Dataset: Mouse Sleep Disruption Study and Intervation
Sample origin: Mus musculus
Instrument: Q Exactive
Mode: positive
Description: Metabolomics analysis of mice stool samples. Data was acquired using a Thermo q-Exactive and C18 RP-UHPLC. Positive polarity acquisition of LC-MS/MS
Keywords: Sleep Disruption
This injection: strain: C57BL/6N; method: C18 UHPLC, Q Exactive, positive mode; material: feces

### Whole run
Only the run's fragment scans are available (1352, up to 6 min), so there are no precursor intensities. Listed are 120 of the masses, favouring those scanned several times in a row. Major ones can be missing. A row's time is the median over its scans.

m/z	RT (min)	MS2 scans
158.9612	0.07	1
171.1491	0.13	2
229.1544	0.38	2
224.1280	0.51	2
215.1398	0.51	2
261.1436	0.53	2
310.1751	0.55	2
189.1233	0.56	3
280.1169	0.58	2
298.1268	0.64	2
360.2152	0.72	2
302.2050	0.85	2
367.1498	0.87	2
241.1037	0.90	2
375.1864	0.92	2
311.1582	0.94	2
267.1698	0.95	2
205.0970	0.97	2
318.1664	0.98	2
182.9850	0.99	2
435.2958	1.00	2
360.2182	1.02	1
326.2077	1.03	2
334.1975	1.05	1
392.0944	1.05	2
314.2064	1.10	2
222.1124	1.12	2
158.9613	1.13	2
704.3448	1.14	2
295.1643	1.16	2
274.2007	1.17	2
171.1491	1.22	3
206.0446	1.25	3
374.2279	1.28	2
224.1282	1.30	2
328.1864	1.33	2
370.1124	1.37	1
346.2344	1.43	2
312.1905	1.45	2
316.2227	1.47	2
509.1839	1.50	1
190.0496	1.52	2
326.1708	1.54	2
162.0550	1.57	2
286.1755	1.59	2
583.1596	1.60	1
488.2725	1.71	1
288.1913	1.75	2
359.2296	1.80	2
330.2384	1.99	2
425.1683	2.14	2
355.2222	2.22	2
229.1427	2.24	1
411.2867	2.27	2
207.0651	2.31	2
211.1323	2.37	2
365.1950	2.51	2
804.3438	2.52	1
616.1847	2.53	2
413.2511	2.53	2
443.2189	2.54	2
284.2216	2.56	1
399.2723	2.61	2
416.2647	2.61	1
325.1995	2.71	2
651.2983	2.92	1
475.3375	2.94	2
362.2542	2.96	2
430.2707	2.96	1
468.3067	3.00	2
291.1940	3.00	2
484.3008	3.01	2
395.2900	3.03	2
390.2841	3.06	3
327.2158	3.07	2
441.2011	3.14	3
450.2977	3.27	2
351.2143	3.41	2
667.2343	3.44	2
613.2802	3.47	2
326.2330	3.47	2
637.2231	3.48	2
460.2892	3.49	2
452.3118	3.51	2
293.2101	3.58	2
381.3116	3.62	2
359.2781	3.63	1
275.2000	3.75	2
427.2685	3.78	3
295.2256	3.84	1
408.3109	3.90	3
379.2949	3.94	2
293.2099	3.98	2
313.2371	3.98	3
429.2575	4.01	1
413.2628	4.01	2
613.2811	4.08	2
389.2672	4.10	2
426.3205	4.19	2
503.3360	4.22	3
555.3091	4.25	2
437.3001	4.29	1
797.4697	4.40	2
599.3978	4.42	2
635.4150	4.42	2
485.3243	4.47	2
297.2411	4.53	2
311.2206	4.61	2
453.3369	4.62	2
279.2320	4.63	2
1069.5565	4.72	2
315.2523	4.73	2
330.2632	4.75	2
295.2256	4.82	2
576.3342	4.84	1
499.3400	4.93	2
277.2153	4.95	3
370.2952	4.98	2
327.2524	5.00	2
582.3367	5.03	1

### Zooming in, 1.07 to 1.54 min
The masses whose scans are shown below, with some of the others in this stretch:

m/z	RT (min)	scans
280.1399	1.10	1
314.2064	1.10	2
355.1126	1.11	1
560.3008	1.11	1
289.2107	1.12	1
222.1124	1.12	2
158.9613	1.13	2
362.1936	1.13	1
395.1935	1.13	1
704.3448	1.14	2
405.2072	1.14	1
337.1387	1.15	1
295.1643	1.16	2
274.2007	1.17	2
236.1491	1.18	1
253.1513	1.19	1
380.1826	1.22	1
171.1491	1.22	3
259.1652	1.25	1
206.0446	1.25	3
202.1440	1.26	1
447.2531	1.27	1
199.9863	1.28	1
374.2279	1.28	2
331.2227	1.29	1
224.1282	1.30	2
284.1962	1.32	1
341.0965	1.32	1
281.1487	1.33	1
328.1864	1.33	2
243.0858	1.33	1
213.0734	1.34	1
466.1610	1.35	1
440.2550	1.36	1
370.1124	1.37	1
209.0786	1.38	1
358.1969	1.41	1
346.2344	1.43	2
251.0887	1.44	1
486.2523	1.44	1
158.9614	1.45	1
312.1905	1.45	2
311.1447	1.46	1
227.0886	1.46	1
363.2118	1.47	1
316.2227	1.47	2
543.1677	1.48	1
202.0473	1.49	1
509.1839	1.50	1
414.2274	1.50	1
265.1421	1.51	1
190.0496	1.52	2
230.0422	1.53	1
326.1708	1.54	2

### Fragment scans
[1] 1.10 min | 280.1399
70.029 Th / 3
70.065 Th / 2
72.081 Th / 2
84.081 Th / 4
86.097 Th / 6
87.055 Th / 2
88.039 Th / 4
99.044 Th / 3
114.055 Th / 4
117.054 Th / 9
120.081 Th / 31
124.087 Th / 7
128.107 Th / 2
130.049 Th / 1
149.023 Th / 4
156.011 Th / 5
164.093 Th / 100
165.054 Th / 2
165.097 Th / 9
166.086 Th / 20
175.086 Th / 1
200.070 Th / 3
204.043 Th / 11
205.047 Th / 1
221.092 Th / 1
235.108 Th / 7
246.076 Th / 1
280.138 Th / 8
Best ion formula, uncertain: C12H18N5O3+. Estimated probability 0.61.
Chance of each structure for C12H17N5O3 [M+H]+: CN(C)c1ncnc2c1ncn2C1CC(O)C(CO)O1 (7%); N6-Ethyl-deoxyadenosine, CCNc1ncnc2c1ncn2C1CC(O)C(CO)O1 (4%); other (89%)

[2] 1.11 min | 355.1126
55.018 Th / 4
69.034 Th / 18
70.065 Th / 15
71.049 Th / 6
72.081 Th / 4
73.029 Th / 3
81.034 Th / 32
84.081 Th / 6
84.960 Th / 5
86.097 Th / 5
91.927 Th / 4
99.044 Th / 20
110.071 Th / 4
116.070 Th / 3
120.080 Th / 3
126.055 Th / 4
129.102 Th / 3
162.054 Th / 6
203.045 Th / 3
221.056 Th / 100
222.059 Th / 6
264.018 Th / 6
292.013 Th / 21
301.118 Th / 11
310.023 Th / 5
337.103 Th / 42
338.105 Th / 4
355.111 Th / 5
Precursor loses H2O to 337.103. Likely formula C15H18N2O8 ([M+H]+, ion C15H19N2O8+). A better scan would help confirm this. Estimated probability 0.70.

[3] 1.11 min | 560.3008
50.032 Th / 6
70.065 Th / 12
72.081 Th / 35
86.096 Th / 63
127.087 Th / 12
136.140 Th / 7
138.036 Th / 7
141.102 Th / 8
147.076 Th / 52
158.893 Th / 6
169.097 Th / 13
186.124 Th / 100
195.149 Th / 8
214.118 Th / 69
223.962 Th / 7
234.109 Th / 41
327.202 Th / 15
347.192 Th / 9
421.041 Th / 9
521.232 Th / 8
Peaks explained: 214.118 C9H16N3O3+, 186.124 C8H16N3O2+, 86.096 C5H12N+. Likely formula C23H41N7O9 ([M+H]+, ion C23H42N7O9+). Estimated probability 0.79. Class: Carboxylic acids and derivatives.

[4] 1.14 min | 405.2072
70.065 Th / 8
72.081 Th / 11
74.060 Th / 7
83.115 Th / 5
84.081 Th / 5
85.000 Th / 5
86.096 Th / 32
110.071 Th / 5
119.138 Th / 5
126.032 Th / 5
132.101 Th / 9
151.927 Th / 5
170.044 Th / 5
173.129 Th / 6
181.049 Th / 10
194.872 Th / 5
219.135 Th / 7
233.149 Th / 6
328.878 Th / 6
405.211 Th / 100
Low-mass fragments fit 86.096 C5H12N+, 84.081 C5H10N+, 74.060 C3H8NO+, 72.081 C4H10N+, 70.065 C4H8N+.

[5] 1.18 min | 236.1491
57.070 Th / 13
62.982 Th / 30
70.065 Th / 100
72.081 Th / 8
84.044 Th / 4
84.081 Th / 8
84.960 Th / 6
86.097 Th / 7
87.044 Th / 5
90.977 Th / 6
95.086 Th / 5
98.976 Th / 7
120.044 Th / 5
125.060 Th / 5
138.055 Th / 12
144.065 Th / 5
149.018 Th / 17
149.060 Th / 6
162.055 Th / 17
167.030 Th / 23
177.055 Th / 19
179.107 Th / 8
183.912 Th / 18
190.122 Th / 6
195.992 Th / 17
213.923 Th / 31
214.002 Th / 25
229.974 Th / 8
Low-mass fragments fit 86.097 C5H12N+, 84.081 C5H10N+, 72.081 C4H10N+, 70.065 C4H8N+, 57.070 C4H9+.

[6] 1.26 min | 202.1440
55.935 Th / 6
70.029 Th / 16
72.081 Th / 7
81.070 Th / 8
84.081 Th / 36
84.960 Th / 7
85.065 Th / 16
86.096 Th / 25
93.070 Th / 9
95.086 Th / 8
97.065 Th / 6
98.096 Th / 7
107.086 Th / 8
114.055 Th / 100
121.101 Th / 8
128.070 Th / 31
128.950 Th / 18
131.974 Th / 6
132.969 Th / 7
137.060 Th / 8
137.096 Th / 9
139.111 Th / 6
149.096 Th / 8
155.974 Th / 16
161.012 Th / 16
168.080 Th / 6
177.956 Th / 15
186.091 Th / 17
Best ion formula, uncertain: C10H20NO3+. Estimated probability 0.82.

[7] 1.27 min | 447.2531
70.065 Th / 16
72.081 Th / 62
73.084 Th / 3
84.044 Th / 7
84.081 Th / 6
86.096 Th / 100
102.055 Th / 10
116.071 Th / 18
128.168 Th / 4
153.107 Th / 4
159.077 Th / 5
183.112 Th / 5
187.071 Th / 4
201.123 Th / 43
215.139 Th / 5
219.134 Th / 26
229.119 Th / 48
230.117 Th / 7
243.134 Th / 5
Low-mass fragments fit 116.071 C5H10NO2+, 102.055 C4H8NO2+, 86.096 C5H12N+, 72.081 C4H10N+, 70.065 C4H8N+.

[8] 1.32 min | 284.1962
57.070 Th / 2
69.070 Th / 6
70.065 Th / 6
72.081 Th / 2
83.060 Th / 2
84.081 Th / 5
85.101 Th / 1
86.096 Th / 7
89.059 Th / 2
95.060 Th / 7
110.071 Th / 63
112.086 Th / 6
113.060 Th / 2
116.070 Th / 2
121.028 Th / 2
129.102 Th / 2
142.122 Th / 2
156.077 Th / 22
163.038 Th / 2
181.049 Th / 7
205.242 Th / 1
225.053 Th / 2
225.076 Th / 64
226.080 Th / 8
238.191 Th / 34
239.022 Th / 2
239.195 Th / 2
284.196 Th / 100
Precursor loses CH2O2 to 238.191. Likely formula C14H25N3O3 ([M+H]+, ion C14H26N3O3+). Estimated probability 0.91. Class: Carboxylic acids and derivatives.
Chance of each structure for C14H25N3O3 [M+H]+: CCCCCCCC(O)NC(Cc1cnc[nH]1)C(=O)O (in silico) (13%); other (87%)

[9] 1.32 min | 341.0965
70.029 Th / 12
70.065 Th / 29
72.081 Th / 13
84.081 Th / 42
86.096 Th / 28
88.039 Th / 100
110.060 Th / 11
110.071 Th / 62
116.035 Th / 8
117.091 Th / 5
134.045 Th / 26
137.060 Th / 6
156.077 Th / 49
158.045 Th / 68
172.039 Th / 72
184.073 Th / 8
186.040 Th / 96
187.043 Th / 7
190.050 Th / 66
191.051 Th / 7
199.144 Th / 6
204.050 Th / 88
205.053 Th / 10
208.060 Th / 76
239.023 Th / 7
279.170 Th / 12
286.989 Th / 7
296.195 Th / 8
Low-mass fragments fit 88.039 C3H6NO2+, 86.096 C5H12N+, 84.081 C5H10N+, 72.081 C4H10N+, 70.065 C4H8N+.

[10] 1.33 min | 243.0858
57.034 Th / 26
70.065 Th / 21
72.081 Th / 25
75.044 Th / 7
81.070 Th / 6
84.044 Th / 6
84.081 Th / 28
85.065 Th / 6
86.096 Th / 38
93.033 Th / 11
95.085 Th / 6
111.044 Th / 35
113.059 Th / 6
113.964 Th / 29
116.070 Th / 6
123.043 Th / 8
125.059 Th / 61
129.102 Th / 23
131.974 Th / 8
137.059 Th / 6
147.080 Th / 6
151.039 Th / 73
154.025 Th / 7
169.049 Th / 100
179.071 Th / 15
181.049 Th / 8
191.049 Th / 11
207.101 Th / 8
Precursor loses CH2O2 + H2O to 179.071, C5H8O4 to 111.044. Low-mass fragments fit 84.081 C5H10N+, 75.044 C3H7O2+, 72.081 C4H10N+, 70.065 C4H8N+, 57.034 C3H5O+.

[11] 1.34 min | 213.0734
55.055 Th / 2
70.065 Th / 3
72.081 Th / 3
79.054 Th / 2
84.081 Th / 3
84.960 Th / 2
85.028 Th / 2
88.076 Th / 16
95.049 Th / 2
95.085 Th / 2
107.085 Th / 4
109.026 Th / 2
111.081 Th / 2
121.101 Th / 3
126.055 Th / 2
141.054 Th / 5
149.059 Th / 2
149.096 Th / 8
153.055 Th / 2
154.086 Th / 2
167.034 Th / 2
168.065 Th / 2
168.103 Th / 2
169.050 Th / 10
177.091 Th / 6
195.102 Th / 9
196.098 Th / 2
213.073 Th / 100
Low-mass fragments fit 111.081 C7H11O+, 85.028 C4H5O2+, 70.065 C4H8N+, 55.055 C4H7+.

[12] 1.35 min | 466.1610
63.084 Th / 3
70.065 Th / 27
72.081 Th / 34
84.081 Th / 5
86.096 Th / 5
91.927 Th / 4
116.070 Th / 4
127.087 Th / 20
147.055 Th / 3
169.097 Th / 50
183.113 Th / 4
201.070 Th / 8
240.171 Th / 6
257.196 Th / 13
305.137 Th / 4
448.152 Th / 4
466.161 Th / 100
Best ion formula, uncertain: C24H29KNO6+. This ion alone may not settle the call.

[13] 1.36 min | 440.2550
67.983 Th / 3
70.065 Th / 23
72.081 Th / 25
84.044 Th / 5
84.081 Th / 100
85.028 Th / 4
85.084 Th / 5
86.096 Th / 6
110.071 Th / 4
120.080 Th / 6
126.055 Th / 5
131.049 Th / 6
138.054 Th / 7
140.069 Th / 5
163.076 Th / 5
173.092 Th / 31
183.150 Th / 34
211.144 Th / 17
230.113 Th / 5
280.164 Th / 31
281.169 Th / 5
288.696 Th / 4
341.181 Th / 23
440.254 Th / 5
Low-mass fragments fit 173.092 C7H13N2O3+, 86.096 C5H12N+, 84.081 C5H10N+, 72.081 C4H10N+, 70.065 C4H8N+.

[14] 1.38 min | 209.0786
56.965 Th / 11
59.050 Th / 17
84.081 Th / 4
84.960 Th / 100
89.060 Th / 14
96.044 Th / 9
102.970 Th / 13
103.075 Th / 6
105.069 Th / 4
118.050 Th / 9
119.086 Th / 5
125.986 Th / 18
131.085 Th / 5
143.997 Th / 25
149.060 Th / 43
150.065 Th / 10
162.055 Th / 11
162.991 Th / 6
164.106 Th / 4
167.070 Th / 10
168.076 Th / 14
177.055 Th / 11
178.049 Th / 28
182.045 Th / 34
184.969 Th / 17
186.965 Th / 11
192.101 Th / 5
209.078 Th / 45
Low-mass fragments fit 168.076 C7H10N3O2+, 118.050 C4H8NO3+, 89.060 C4H9O2+, 59.050 C3H7O+.

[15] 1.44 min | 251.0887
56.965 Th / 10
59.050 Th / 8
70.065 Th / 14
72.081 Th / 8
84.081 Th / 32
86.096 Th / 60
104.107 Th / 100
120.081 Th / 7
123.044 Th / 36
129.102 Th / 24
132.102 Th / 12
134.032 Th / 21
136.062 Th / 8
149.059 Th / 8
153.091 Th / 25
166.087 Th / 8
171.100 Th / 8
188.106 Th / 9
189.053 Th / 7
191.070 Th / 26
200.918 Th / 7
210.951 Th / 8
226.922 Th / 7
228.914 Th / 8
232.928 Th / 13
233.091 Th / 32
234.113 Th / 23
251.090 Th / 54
Low-mass fragments fit 104.107 C5H14NO+, 86.096 C5H12N+, 84.081 C5H10N+, 70.065 C4H8N+, 59.050 C3H7O+.

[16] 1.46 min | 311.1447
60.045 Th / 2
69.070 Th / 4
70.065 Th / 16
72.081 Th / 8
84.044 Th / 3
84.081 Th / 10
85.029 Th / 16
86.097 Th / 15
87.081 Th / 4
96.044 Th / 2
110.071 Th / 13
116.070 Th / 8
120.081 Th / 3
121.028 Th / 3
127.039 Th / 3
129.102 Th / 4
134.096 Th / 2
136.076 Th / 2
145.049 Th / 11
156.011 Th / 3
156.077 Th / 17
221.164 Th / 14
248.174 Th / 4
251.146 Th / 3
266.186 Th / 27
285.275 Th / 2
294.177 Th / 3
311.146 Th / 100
Possibly a dimer of the ion at 156.077. Low-mass fragments fit 116.070 C5H10NO2+, 86.097 C5H12N+, 85.029 C4H5O2+, 84.081 C5H10N+, 70.065 C4H8N+.

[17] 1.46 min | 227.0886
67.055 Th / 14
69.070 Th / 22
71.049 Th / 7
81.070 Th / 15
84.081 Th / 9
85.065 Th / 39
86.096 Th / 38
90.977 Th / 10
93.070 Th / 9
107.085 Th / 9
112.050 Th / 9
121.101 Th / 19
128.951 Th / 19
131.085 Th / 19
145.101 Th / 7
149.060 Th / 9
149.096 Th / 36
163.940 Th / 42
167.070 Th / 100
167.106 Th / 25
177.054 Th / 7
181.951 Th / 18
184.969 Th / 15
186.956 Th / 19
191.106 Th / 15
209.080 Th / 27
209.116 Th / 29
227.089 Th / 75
Low-mass fragments fit 84.081 C5H10N+, 81.070 C6H9+, 71.049 C4H7O+, 69.070 C5H9+, 67.055 C5H7+.

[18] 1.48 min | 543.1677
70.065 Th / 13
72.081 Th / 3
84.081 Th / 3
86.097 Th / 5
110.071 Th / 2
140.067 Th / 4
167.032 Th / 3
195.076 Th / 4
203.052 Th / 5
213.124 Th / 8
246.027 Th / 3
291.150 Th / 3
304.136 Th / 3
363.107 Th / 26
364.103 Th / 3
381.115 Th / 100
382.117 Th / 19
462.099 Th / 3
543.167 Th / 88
Precursor loses C6H10O5 to 381.115, C6H12O6 to 363.107. Low-mass fragments fit 70.065 C4H8N+.

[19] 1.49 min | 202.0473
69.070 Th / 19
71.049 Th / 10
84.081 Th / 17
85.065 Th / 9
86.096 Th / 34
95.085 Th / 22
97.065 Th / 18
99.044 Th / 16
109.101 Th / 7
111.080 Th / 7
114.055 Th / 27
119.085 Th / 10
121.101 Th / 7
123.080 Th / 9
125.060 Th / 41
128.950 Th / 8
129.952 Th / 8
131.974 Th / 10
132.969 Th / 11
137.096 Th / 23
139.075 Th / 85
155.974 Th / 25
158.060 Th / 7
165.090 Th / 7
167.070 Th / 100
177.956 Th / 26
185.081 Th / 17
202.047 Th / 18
Low-mass fragments fit 114.055 C5H8NO2+, 71.049 C4H7O+.

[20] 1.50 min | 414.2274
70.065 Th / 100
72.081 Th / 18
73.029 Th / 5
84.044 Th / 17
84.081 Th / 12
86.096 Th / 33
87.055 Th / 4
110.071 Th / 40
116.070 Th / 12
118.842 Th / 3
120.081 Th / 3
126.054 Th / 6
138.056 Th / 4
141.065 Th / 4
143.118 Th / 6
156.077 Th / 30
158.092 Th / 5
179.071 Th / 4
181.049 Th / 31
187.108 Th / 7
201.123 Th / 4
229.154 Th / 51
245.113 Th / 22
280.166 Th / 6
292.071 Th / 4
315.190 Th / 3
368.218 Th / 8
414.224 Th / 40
Low-mass fragments fit 116.070 C5H10NO2+, 86.096 C5H12N+, 84.044 C4H6NO+, 72.081 C4H10N+, 70.065 C4H8N+.

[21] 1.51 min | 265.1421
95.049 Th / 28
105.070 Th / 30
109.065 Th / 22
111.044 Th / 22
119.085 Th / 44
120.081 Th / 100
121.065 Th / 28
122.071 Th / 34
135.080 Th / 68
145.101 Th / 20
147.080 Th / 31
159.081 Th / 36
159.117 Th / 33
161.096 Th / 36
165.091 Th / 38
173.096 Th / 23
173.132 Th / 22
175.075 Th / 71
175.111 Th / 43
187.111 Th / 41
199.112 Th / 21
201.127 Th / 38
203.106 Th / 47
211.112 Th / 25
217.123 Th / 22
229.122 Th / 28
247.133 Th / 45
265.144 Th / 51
Precursor loses H2O to 247.133, 2 H2O to 229.122, CH2O2 + H2O to 201.127, C6H10O4 to 119.085. Low-mass fragments fit 173.132 C13H17+, 159.117 C12H15+, 120.081 C8H10N+, 119.085 C9H11+, 105.070 C8H9+.

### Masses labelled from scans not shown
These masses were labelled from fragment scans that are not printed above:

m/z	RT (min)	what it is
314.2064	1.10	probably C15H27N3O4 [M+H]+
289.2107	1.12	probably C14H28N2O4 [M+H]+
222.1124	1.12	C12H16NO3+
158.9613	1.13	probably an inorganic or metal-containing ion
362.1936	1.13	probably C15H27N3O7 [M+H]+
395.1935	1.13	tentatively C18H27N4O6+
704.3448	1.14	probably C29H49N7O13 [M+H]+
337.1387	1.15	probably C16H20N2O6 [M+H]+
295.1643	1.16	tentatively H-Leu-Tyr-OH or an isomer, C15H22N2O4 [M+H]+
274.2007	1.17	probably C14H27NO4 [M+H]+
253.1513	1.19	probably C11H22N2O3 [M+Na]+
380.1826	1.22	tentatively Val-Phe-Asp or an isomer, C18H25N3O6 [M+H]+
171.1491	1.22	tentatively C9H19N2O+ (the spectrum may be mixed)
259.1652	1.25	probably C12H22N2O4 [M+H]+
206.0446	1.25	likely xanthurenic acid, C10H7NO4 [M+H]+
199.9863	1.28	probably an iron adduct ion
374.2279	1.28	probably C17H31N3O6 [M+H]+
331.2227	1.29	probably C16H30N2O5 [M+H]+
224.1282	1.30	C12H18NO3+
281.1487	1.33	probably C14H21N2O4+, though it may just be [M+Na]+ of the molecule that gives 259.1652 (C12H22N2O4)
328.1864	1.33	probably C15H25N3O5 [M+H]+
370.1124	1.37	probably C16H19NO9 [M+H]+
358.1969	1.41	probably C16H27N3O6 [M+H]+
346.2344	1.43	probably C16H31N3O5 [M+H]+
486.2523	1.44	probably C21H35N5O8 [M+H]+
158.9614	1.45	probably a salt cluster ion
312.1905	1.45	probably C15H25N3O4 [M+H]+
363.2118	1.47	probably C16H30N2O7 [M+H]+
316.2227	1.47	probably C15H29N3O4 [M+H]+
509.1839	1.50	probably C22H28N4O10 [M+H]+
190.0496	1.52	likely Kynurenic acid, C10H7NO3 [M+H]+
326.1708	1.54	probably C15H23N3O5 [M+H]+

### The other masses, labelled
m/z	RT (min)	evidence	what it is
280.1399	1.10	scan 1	tentatively C12H18N5O3+
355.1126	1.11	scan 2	probably C15H18N2O8 [M+H]+
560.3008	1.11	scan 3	probably C23H41N7O9 [M+H]+
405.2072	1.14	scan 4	not assigned
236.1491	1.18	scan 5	not assigned
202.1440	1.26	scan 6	tentatively C10H20NO3+
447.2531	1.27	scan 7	not assigned
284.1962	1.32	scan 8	probably C14H25N3O3 [M+H]+
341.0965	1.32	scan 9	not assigned
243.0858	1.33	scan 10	not assigned
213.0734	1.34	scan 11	not assigned
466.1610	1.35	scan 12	tentatively C24H29KNO6+
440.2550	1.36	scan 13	not assigned
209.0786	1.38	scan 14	not assigned
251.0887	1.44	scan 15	not assigned
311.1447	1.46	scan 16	not assigned
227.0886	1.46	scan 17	not assigned
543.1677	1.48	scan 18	not assigned
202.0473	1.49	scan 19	not assigned
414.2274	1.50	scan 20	not assigned
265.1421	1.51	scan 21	not assigned
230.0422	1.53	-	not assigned